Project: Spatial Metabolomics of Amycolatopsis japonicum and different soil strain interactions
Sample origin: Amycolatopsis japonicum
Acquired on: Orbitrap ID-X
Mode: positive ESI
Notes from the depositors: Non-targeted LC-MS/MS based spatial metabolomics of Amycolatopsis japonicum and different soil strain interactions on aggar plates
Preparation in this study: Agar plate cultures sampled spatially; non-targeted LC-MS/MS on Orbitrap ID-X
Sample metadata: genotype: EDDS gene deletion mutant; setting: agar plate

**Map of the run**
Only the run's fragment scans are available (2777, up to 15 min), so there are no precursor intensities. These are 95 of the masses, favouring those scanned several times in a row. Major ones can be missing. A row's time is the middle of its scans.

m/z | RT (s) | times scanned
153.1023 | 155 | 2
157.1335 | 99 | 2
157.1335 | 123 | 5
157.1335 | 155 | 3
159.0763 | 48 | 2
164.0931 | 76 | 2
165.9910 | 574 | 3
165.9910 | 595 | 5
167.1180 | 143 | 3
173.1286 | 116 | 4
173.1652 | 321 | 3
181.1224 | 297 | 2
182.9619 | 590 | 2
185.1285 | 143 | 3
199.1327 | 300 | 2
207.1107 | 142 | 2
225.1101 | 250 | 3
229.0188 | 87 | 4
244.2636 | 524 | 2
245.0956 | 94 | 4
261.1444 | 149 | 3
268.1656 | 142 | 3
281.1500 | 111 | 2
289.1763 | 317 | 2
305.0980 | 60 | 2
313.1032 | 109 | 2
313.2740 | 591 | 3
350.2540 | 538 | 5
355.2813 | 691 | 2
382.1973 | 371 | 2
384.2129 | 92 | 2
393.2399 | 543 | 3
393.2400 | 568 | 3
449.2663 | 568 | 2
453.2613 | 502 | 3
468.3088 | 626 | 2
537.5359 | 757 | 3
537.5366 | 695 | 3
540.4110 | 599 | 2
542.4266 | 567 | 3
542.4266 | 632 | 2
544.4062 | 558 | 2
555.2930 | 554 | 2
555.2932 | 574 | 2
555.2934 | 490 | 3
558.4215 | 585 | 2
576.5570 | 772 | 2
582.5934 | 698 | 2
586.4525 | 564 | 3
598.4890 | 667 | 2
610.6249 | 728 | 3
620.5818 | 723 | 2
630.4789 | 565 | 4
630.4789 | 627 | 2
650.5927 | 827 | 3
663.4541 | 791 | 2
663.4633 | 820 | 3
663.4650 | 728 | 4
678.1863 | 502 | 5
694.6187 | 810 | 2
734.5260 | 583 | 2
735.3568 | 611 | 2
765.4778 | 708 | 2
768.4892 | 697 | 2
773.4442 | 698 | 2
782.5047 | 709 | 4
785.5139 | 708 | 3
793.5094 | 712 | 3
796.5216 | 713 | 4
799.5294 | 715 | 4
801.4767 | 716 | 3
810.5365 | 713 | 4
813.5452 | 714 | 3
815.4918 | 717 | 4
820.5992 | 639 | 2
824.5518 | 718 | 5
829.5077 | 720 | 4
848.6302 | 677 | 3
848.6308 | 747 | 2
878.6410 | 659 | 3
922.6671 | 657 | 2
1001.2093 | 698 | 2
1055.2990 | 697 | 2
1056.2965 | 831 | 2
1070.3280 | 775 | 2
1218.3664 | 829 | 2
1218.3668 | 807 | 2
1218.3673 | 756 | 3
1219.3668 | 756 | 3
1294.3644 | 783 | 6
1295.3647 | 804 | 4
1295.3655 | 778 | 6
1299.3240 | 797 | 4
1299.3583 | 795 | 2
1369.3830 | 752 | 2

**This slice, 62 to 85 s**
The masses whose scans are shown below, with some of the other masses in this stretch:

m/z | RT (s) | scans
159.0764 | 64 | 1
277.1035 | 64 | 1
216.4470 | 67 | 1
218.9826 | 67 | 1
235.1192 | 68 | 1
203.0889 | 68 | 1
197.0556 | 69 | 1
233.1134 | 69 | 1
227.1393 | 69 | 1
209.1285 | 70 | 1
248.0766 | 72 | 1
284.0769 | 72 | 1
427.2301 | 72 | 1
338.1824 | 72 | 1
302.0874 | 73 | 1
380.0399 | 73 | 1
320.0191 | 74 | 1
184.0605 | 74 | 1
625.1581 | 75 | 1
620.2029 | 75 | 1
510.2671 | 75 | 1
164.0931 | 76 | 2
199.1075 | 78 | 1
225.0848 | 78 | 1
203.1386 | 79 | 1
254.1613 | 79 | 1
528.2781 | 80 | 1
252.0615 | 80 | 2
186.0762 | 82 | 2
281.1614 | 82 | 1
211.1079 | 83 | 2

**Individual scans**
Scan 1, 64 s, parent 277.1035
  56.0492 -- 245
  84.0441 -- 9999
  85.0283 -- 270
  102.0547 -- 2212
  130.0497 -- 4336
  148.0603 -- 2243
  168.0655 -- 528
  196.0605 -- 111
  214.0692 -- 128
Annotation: C10H16N2O7, seen as [M+H]+. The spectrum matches .gamma.-Glutamyl-L-glutamic Acid, NC(CCC(=O)NC(CCC(=O)O)C(=O)O)C(=O)O (MSI level 2). Isomers are not excluded. (Organic acids and derivatives > Carboxylic acids and derivatives).
Fragment ions: m/z 56.0492 C3H6N+ | m/z 84.0441 C4H6NO+ | m/z 85.0283 C4H5O2+ | m/z 102.0547 C4H8NO2+ from *CCC(N)C(=O)O | m/z 130.0497 C5H8NO3+ from *C(=O)CCC(N)C(=O)O | m/z 148.0603 C5H10NO4+ from *NC(CCC(=O)O)C(=O)O | m/z 168.0655 C8H10NO3+ | m/z 196.0605 C9H10NO4+

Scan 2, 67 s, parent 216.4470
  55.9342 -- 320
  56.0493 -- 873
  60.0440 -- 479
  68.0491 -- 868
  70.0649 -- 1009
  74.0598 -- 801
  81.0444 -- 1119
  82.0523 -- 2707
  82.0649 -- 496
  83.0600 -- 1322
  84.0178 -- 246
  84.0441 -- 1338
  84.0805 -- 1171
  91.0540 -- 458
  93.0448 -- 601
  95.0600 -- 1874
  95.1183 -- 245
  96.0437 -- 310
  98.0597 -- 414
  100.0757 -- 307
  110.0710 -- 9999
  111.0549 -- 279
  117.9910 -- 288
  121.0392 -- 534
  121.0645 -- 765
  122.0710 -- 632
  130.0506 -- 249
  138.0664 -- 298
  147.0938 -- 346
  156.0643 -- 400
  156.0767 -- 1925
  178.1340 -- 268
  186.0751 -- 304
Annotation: Formula: undetermined. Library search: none.

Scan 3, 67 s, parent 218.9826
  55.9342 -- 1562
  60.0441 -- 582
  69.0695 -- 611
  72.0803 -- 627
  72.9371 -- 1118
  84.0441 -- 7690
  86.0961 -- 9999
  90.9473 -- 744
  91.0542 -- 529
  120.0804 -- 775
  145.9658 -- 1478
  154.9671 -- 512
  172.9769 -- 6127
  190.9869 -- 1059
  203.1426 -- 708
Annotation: Neutral losses: CO to 190.9869, CH2O2 to 172.9769. Formula: undetermined. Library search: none.

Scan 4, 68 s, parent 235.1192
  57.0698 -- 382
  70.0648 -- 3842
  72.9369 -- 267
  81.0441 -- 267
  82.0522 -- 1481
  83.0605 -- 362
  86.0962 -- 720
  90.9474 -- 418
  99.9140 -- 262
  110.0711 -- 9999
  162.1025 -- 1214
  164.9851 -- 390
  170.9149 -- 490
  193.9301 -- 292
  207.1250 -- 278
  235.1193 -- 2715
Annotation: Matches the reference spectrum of Cyclo(his-pro). Formula C11H14N4O2, ion [M+H]+, structure C1CCN2C(=O)C(Cc3cnc[nH]3)NC(=O)C12. Belongs to Organic acids and derivatives > Carboxylic acids and derivatives.
Fragment ions: m/z 70.0648 C4H8N+ | m/z 81.0441 C4H5N2+ | m/z 83.0605 C4H7N2+ | m/z 110.0711 C5H8N3+ | m/z 162.1025 C9H12N3+ | m/z 235.1193 C11H15N4O2+ precursor

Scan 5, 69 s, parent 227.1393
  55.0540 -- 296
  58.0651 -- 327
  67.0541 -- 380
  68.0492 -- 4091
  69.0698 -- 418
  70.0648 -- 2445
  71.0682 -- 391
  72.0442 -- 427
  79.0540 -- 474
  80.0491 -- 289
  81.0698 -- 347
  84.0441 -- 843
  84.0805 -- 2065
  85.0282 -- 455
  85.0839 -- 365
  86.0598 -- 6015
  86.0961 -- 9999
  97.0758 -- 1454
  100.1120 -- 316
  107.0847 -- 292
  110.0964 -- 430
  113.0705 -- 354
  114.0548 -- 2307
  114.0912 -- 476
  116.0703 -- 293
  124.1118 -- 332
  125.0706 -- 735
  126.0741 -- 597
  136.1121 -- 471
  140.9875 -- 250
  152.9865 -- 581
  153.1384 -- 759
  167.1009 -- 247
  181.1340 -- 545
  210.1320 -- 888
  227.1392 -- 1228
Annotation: Tentatively cyclo(L-Leu-L-4-Hyp), CC(C)CC1NC(=O)C2CC(O)CN2C1=O or a related isomer (C11H18N2O3, [M+H]+). Confidence 0.68. Class: Carboxylic acids and derivatives.
Possible structures for C11H18N2O3 [M+H]+ (probability): cyclo(L-Leu-L-4-Hyp), CC(C)CC1NC(=O)C2CC(O)CN2C1=O 0.41 | CC(C)CC1NC(=O)C2C(O)CCN2C1=O 0.26 | CCC(C)C1NC(=O)C2C(O)CCN2C1=O 0.05 | CCC(C)C1NC(=O)C2CCC(O)N2C1=O 0.04 | CC(C)CC1N=C(O)C2CCC(O)N2C1=O 0.03 | something else 0.21
Fragment ions: m/z 68.0492 C4H6N+ | m/z 69.0698 C5H9+ | m/z 70.0648 C4H8N+ | m/z 72.0442 C3H6NO+ | m/z 79.0540 C6H7+ | m/z 84.0441 C4H6NO+ | m/z 84.0805 C5H10N+ | m/z 85.0282 C4H5O2+ | m/z 86.0598 C4H8NO+ | m/z 86.0961 C5H12N+ | m/z 97.0758 C5H9N2+ | m/z 110.0964 C7H12N+ | m/z 114.0548 C5H8NO2+ | m/z 114.0912 C6H12NO+ | m/z 125.0706 C6H9N2O+ | m/z 136.1121 C9H14N+ | m/z 153.1384 C9H17N2+ | m/z 181.1340 C10H17N2O+ | m/z 227.1392 C11H19N2O3+ precursor

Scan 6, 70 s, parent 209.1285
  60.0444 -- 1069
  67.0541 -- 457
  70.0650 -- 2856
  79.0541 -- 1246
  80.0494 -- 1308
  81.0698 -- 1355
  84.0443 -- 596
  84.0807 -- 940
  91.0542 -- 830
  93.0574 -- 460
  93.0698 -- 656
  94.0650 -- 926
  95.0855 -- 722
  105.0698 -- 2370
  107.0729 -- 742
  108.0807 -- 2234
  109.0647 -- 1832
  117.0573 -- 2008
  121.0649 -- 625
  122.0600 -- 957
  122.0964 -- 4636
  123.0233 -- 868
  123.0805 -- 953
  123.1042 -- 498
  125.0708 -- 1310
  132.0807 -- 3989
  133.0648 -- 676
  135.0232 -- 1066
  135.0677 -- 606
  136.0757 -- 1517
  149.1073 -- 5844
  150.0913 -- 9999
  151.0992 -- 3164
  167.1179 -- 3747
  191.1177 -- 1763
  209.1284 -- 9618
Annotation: Ion formula C11H17N2O2+; adduct and structure open. Confidence 0.99.
Fragment ions: m/z 60.0444 C2H6NO+ | m/z 67.0541 C5H7+ | m/z 70.0650 C4H8N+ | m/z 79.0541 C6H7+ | m/z 80.0494 C5H6N+ | m/z 81.0698 C6H9+ | m/z 84.0443 C4H6NO+ | m/z 84.0807 C5H10N+ | m/z 91.0542 C7H7+ | m/z 93.0698 C7H9+ | m/z 94.0650 C6H8N+ | m/z 95.0855 C7H11+ | m/z 105.0698 C8H9+ | m/z 108.0807 C7H10N+ | m/z 109.0647 C7H9O+ | m/z 117.0573 C8H7N+• | m/z 121.0649 C8H9O+ | m/z 122.0600 C7H8NO+ | m/z 122.0964 C8H12N+ | m/z 123.0805 C8H11O+ | m/z 125.0708 C6H9N2O+ | m/z 132.0807 C9H10N+ | m/z 133.0648 C9H9O+ | m/z 136.0757 C8H10NO+ | m/z 149.1073 C9H13N2+ | m/z 150.0913 C9H12NO+ | m/z 151.0992 C9H13NO+• | m/z 167.1179 C9H15N2O+ | m/z 191.1177 C11H15N2O+ | m/z 209.1284 C11H17N2O2+ precursor

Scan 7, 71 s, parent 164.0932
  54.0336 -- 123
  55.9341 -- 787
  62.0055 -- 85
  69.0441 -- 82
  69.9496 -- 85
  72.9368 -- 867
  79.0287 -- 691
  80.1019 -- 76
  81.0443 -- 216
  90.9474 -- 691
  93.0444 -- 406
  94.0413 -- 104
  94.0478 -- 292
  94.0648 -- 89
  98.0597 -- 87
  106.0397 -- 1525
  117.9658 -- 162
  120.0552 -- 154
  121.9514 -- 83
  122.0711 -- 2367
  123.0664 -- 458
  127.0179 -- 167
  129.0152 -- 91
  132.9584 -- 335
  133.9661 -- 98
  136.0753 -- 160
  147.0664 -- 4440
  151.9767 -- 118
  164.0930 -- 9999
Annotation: Ion C7H10N5+, likely [M+H]+ of C7H9N5; structure open. Confidence 0.97.
Fragment ions: m/z 79.0287 C4H3N2+ | m/z 81.0443 C4H5N2+ | m/z 93.0444 C5H5N2+ | m/z 106.0397 C5H4N3+ | m/z 122.0711 C6H8N3+ | m/z 123.0664 C5H7N4+ | m/z 147.0664 C7H7N4+ | m/z 164.0930 C7H10N5+ precursor

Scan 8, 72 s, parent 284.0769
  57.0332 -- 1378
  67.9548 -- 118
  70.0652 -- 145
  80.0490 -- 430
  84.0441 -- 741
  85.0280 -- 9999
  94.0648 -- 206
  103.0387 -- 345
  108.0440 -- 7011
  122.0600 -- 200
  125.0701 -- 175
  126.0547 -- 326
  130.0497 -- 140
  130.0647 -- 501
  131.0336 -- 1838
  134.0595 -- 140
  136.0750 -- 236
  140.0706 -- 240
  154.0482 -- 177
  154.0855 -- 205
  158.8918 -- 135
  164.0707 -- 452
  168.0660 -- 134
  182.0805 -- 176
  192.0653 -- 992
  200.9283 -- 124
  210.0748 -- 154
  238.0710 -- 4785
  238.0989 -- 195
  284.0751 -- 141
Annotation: Ion formula C12H14NO7+; adduct and structure open. Confidence 0.99.
Fragment ions: m/z 57.0332 C3H5O+ | m/z 80.0490 C5H6N+ | m/z 84.0441 C4H6NO+ | m/z 85.0280 C4H5O2+ | m/z 108.0440 C6H6NO+ | m/z 130.0647 C9H8N+ | m/z 131.0336 C5H7O4+ | m/z 164.0707 C9H10NO2+ | m/z 192.0653 C10H10NO3+ | m/z 238.0710 C11H12NO5+ | m/z 284.0751 C12H14NO7+ precursor

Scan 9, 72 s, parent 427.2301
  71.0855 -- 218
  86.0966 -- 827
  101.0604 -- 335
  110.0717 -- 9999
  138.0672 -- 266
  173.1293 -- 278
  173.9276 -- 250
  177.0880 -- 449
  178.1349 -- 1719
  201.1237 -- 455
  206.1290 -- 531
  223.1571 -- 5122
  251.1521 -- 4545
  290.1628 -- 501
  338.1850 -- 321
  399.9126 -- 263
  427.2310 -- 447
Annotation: Ion C18H31N6O6+, likely [M+H]+ of C18H30N6O6; structure open. Confidence 0.99. Class: Polypeptides.
Fragment ions: m/z 86.0966 C5H12N+ | m/z 110.0717 C5H8N3+ | m/z 177.0880 C7H9N6+ | m/z 178.1349 C12H18O+• | m/z 201.1237 C9H17N2O3+ | m/z 206.1290 C11H16N3O+ | m/z 223.1571 C13H21NO2+• | m/z 251.1521 C14H21NO3+• | m/z 427.2310 C18H31N6O6+ precursor

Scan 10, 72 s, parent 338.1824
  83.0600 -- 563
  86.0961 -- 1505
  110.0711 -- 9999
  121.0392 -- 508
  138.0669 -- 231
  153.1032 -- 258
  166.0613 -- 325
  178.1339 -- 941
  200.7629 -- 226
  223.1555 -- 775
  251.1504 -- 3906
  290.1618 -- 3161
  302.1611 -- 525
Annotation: Ion formula probably C15H24N5O4+. Confidence 0.65.
Fragment ions: m/z 83.0600 C4H7N2+ | m/z 86.0961 C5H12N+ | m/z 110.0711 C5H8N3+ | m/z 121.0392 C6H5N2O+ | m/z 178.1339 C10H16N3+ | m/z 223.1555 C11H19N4O+ | m/z 251.1504 C12H19N4O2+ | m/z 290.1618 C14H20N5O2+ | m/z 302.1611 C15H20N5O2+

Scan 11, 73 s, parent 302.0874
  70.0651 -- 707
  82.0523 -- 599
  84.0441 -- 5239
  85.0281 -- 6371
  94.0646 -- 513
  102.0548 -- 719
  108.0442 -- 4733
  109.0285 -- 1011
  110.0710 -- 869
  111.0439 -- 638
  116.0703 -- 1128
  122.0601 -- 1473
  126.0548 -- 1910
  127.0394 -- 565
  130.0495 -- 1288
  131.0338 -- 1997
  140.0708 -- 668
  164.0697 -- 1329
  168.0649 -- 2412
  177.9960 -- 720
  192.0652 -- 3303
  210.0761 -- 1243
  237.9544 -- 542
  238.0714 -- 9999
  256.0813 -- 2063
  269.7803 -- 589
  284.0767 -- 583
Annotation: Ion C12H16NO8+, likely [M+H]+ of C12H15NO8; structure open. Confidence 0.94. Class: Carboxylic acids and derivatives.
Fragment ions: m/z 70.0651 C4H8N+ | m/z 84.0441 C4H6NO+ | m/z 85.0281 C4H5O2+ | m/z 94.0646 C6H8N+ | m/z 102.0548 C4H8NO2+ | m/z 108.0442 C6H6NO+ | m/z 109.0285 C6H5O2+ | m/z 111.0439 C6H7O2+ | m/z 116.0703 C5H10NO2+ | m/z 122.0601 C7H8NO+ | m/z 126.0548 C6H8NO2+ | m/z 127.0394 C6H7O3+ | m/z 130.0495 C5H8NO3+ | m/z 131.0338 C5H7O4+ | m/z 140.0708 C7H10NO2+ | m/z 164.0697 C9H10NO2+ | m/z 168.0649 C8H10NO3+ | m/z 192.0652 C10H10NO3+ | m/z 210.0761 C10H12NO4+ | m/z 238.0714 C11H12NO5+ | m/z 256.0813 C11H14NO6+ | m/z 284.0767 C12H14NO7+

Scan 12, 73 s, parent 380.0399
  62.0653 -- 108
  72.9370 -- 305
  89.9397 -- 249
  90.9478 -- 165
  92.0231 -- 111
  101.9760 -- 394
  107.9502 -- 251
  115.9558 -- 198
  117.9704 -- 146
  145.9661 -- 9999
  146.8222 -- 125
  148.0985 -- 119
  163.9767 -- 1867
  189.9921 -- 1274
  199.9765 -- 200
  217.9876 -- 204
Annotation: Likely inorganic or metal-containing ion. Confidence 0.80.

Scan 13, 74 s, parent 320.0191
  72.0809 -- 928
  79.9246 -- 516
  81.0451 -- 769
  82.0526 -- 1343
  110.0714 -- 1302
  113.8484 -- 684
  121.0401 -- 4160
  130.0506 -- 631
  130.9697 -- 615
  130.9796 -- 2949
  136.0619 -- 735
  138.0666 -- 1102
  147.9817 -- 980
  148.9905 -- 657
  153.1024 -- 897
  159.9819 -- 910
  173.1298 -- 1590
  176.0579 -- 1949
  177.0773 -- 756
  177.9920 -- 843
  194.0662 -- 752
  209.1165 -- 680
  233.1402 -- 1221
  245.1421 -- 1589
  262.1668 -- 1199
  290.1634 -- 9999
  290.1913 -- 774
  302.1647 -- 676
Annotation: Low-mass fragments fit 110.0714 C5H8N3+, 81.0451 C4H5N2+, 72.0809 C4H10N+. Formula: undetermined. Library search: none.

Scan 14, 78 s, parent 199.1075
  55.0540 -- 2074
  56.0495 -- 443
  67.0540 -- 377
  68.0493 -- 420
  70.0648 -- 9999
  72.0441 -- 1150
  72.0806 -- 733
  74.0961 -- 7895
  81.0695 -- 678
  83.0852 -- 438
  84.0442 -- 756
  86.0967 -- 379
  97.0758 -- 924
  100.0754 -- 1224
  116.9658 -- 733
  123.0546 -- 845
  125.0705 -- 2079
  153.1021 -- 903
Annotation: Ion formula C9H15N2O3+; adduct and structure open. Confidence 1.00.
Fragment ions: m/z 55.0540 C4H7+ | m/z 56.0495 C3H6N+ | m/z 68.0493 C4H6N+ | m/z 70.0648 C4H8N+ | m/z 72.0441 C3H6NO+ | m/z 72.0806 C4H10N+ | m/z 74.0961 C4H12N+ | m/z 81.0695 C6H9+ | m/z 83.0852 C6H11+ | m/z 84.0442 C4H6NO+ | m/z 97.0758 C5H9N2+ | m/z 100.0754 C5H10NO+ | m/z 123.0546 C6H7N2O+ | m/z 125.0705 C6H9N2O+ | m/z 153.1021 C8H13N2O+

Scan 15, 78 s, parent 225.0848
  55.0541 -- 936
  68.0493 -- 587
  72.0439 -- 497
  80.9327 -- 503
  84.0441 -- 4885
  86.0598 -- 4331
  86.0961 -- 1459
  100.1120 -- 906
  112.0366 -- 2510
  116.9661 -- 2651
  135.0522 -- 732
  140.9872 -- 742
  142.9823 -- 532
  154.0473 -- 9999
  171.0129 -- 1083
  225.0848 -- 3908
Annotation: Ion C8H14N2NaO4+, likely [M+Na]+ of C8H14N2O4; structure open. Confidence 0.93. Class: Carboxylic acids and derivatives.
Possible structures for C8H14N2O4 [M+Na]+ (probability): Hydroxyprolyl-Alanine, CC(NC(=O)C1CC(O)CN1)C(=O)O 0.41 | 2-[[(2S)-2-acetamidopropanoyl]amino]propanoic acid, CC(=O)NC(C)C(=O)NC(C)C(=O)O 0.04 | something else 0.55
Fragment ions: m/z 55.0541 C4H7+ | m/z 68.0493 C4H6N+ | m/z 72.0439 C3H6NO+ | m/z 84.0441 C4H6NO+ | m/z 86.0598 C4H8NO+ | m/z 86.0961 C5H12N+ | m/z 100.1120 C6H14N+ | m/z 112.0366 C3H7NNaO2+ | m/z 135.0522 C5H8N2NaO+ | m/z 154.0473 C5H9NNaO3+ | m/z 225.0848 C8H14N2NaO4+ precursor

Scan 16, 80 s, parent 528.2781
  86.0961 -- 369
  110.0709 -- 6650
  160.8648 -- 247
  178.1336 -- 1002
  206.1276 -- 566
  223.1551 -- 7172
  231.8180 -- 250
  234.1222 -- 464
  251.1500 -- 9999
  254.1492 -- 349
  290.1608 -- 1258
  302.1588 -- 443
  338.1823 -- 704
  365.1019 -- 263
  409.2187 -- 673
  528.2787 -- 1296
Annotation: Ion formula probably C22H38N7O8+. Confidence 0.51.
Fragment ions: m/z 110.0709 C5H8N3+ | m/z 178.1336 C10H16N3+ | m/z 206.1276 C11H16N3O+ | m/z 223.1551 C11H19N4O+ | m/z 251.1500 C12H19N4O2+ | m/z 290.1608 C14H20N5O2+ | m/z 302.1588 C14H24NO6+ | m/z 338.1823 C15H24N5O4+ | m/z 409.2187 C18H29N6O5+ | m/z 528.2787 C22H38N7O8+ precursor

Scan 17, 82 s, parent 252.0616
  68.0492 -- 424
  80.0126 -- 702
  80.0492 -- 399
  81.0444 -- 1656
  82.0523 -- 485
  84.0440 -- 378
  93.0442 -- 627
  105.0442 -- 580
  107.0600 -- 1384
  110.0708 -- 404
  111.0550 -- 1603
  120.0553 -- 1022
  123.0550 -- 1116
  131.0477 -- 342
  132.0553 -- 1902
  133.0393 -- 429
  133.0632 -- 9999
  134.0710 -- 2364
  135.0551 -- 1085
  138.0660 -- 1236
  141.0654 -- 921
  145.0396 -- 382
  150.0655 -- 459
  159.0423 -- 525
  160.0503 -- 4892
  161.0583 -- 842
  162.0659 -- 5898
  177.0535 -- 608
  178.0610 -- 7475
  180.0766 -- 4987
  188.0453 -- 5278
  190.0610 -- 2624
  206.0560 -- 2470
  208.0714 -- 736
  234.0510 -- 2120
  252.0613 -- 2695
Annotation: Ion C10H10N3O5+, likely [M+H]+ of C10H9N3O5; structure open. Confidence 0.97.
Fragment ions: m/z 68.0492 C4H6N+ | m/z 80.0126 C4H2NO+ | m/z 81.0444 C4H5N2+ | m/z 93.0442 C5H5N2+ | m/z 105.0442 C6H5N2+ | m/z 107.0600 C6H7N2+ | m/z 111.0550 C5H7N2O+ | m/z 120.0553 C6H6N3+ | m/z 123.0550 C6H7N2O+ | m/z 132.0553 C7H6N3+ | m/z 133.0393 C7H5N2O+ | m/z 133.0632 C7H7N3+• | m/z 134.0710 C7H8N3+ | m/z 135.0551 C7H7N2O+ | m/z 138.0660 C6H8N3O+ | m/z 150.0655 C7H8N3O+ | m/z 160.0503 C8H6N3O+ | m/z 162.0659 C8H8N3O+ | m/z 178.0610 C8H8N3O2+ | m/z 180.0766 C8H10N3O2+ | m/z 188.0453 C9H6N3O2+ | m/z 190.0610 C9H8N3O2+ | m/z 206.0560 C9H8N3O3+ | m/z 208.0714 C9H10N3O3+ | m/z 234.0510 C10H8N3O4+ | m/z 252.0613 C10H10N3O5+ precursor

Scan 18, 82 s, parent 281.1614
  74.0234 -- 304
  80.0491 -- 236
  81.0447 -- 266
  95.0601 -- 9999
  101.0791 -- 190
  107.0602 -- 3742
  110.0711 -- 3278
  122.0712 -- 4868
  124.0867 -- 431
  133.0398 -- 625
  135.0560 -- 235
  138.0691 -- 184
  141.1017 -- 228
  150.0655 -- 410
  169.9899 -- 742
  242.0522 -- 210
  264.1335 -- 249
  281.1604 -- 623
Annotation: Ion C13H21N4O3+, likely [M+H]+ of C13H20N4O3; structure open. Confidence 0.97. Class: Carboxylic acids and derivatives.
Fragment ions: m/z 95.0601 C5H7N2+ | m/z 107.0602 C6H7N2+ | m/z 110.0711 C5H8N3+ | m/z 122.0712 C6H8N3+ | m/z 124.0867 C6H10N3+ | m/z 133.0398 C7H5N2O+ | m/z 150.0655 C7H8N3O+ | m/z 281.1604 C13H21N4O3+ precursor

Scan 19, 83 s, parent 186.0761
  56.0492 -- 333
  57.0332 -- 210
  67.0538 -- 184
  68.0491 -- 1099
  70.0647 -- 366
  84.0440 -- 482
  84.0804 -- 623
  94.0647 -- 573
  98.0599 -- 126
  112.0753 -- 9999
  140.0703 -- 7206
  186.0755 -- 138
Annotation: Ion C8H12NO4+, likely [M+H]+ of C8H11NO4; structure open. Confidence 0.89.
Possible structures for C8H11NO4 [M+H]+ (probability): CC(=O)CN1C(=O)CCC1C(=O)O (in silico) 0.09 | 1-(2-oxopropanoyl)pyrrolidine-2-carboxylic acid, CC(=O)C(=O)N1CCCC1C(=O)O 0.05 | something else 0.86
Fragment ions: m/z 68.0491 C4H6N+ | m/z 84.0440 C4H6NO+ | m/z 84.0804 C5H10N+ | m/z 94.0647 C6H8N+ | m/z 112.0753 C6H10NO+ | m/z 140.0703 C7H10NO2+ | m/z 186.0755 C8H12NO4+ precursor

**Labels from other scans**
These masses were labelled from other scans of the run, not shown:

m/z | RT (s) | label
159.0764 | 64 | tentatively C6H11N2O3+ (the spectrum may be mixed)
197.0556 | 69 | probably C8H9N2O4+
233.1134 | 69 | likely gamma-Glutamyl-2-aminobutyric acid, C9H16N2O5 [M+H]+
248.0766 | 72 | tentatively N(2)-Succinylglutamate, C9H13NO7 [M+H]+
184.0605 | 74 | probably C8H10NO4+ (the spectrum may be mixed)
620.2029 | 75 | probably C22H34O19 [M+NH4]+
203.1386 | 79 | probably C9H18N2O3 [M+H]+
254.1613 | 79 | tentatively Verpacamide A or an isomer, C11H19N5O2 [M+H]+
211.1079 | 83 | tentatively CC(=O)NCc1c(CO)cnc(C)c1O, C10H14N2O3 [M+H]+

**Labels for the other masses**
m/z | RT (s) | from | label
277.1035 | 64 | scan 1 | putatively .gamma.-Glutamyl-L-glutamic Acid, C10H16N2O7 [M+H]+
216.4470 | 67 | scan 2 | no label
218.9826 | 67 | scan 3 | no label
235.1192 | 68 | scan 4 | putatively Cyclo(his-pro), C11H14N4O2 [M+H]+
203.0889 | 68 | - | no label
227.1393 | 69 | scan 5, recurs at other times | tentatively cyclo(L-Leu-L-4-Hyp) or an isomer, C11H18N2O3 [M+H]+ (perhaps background, or a peak's tail)
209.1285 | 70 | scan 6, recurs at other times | C11H17N2O2+ (perhaps background, or a peak's tail)
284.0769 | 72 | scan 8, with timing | probably [M+H-H2O]+ of the molecule that gives 302.0874 (C12H15NO8)
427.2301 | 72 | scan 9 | probably C18H30N6O6 [M+H]+
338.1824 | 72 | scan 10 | tentatively C15H24N5O4+
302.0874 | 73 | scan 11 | probably C12H15NO8 [M+H]+
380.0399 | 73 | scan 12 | probably an inorganic or metal-containing ion
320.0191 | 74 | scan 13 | no label
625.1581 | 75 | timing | probably [M+Na]+ of the molecule that gives 620.2029 (C22H34O19)
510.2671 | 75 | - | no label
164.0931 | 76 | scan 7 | probably C7H9N5 [M+H]+
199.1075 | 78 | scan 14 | C9H15N2O3+
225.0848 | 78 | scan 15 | probably C8H14N2O4 [M+Na]+
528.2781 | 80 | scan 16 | tentatively C22H38N7O8+
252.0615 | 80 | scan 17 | probably C10H9N3O5 [M+H]+
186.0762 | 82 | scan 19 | probably C8H11NO4 [M+H]+
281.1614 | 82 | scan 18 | probably C13H20N4O3 [M+H]+

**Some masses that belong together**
- At 73 s, 2 masses probably come from one molecule, C12H15NO8: 302.0874 [M+H]+ and 284.0769 [M+H-H2O]+.
- At 75 s, 2 masses probably come from one molecule, C22H34O19: 620.2029 [M+NH4]+ and 625.1581 [M+Na]+.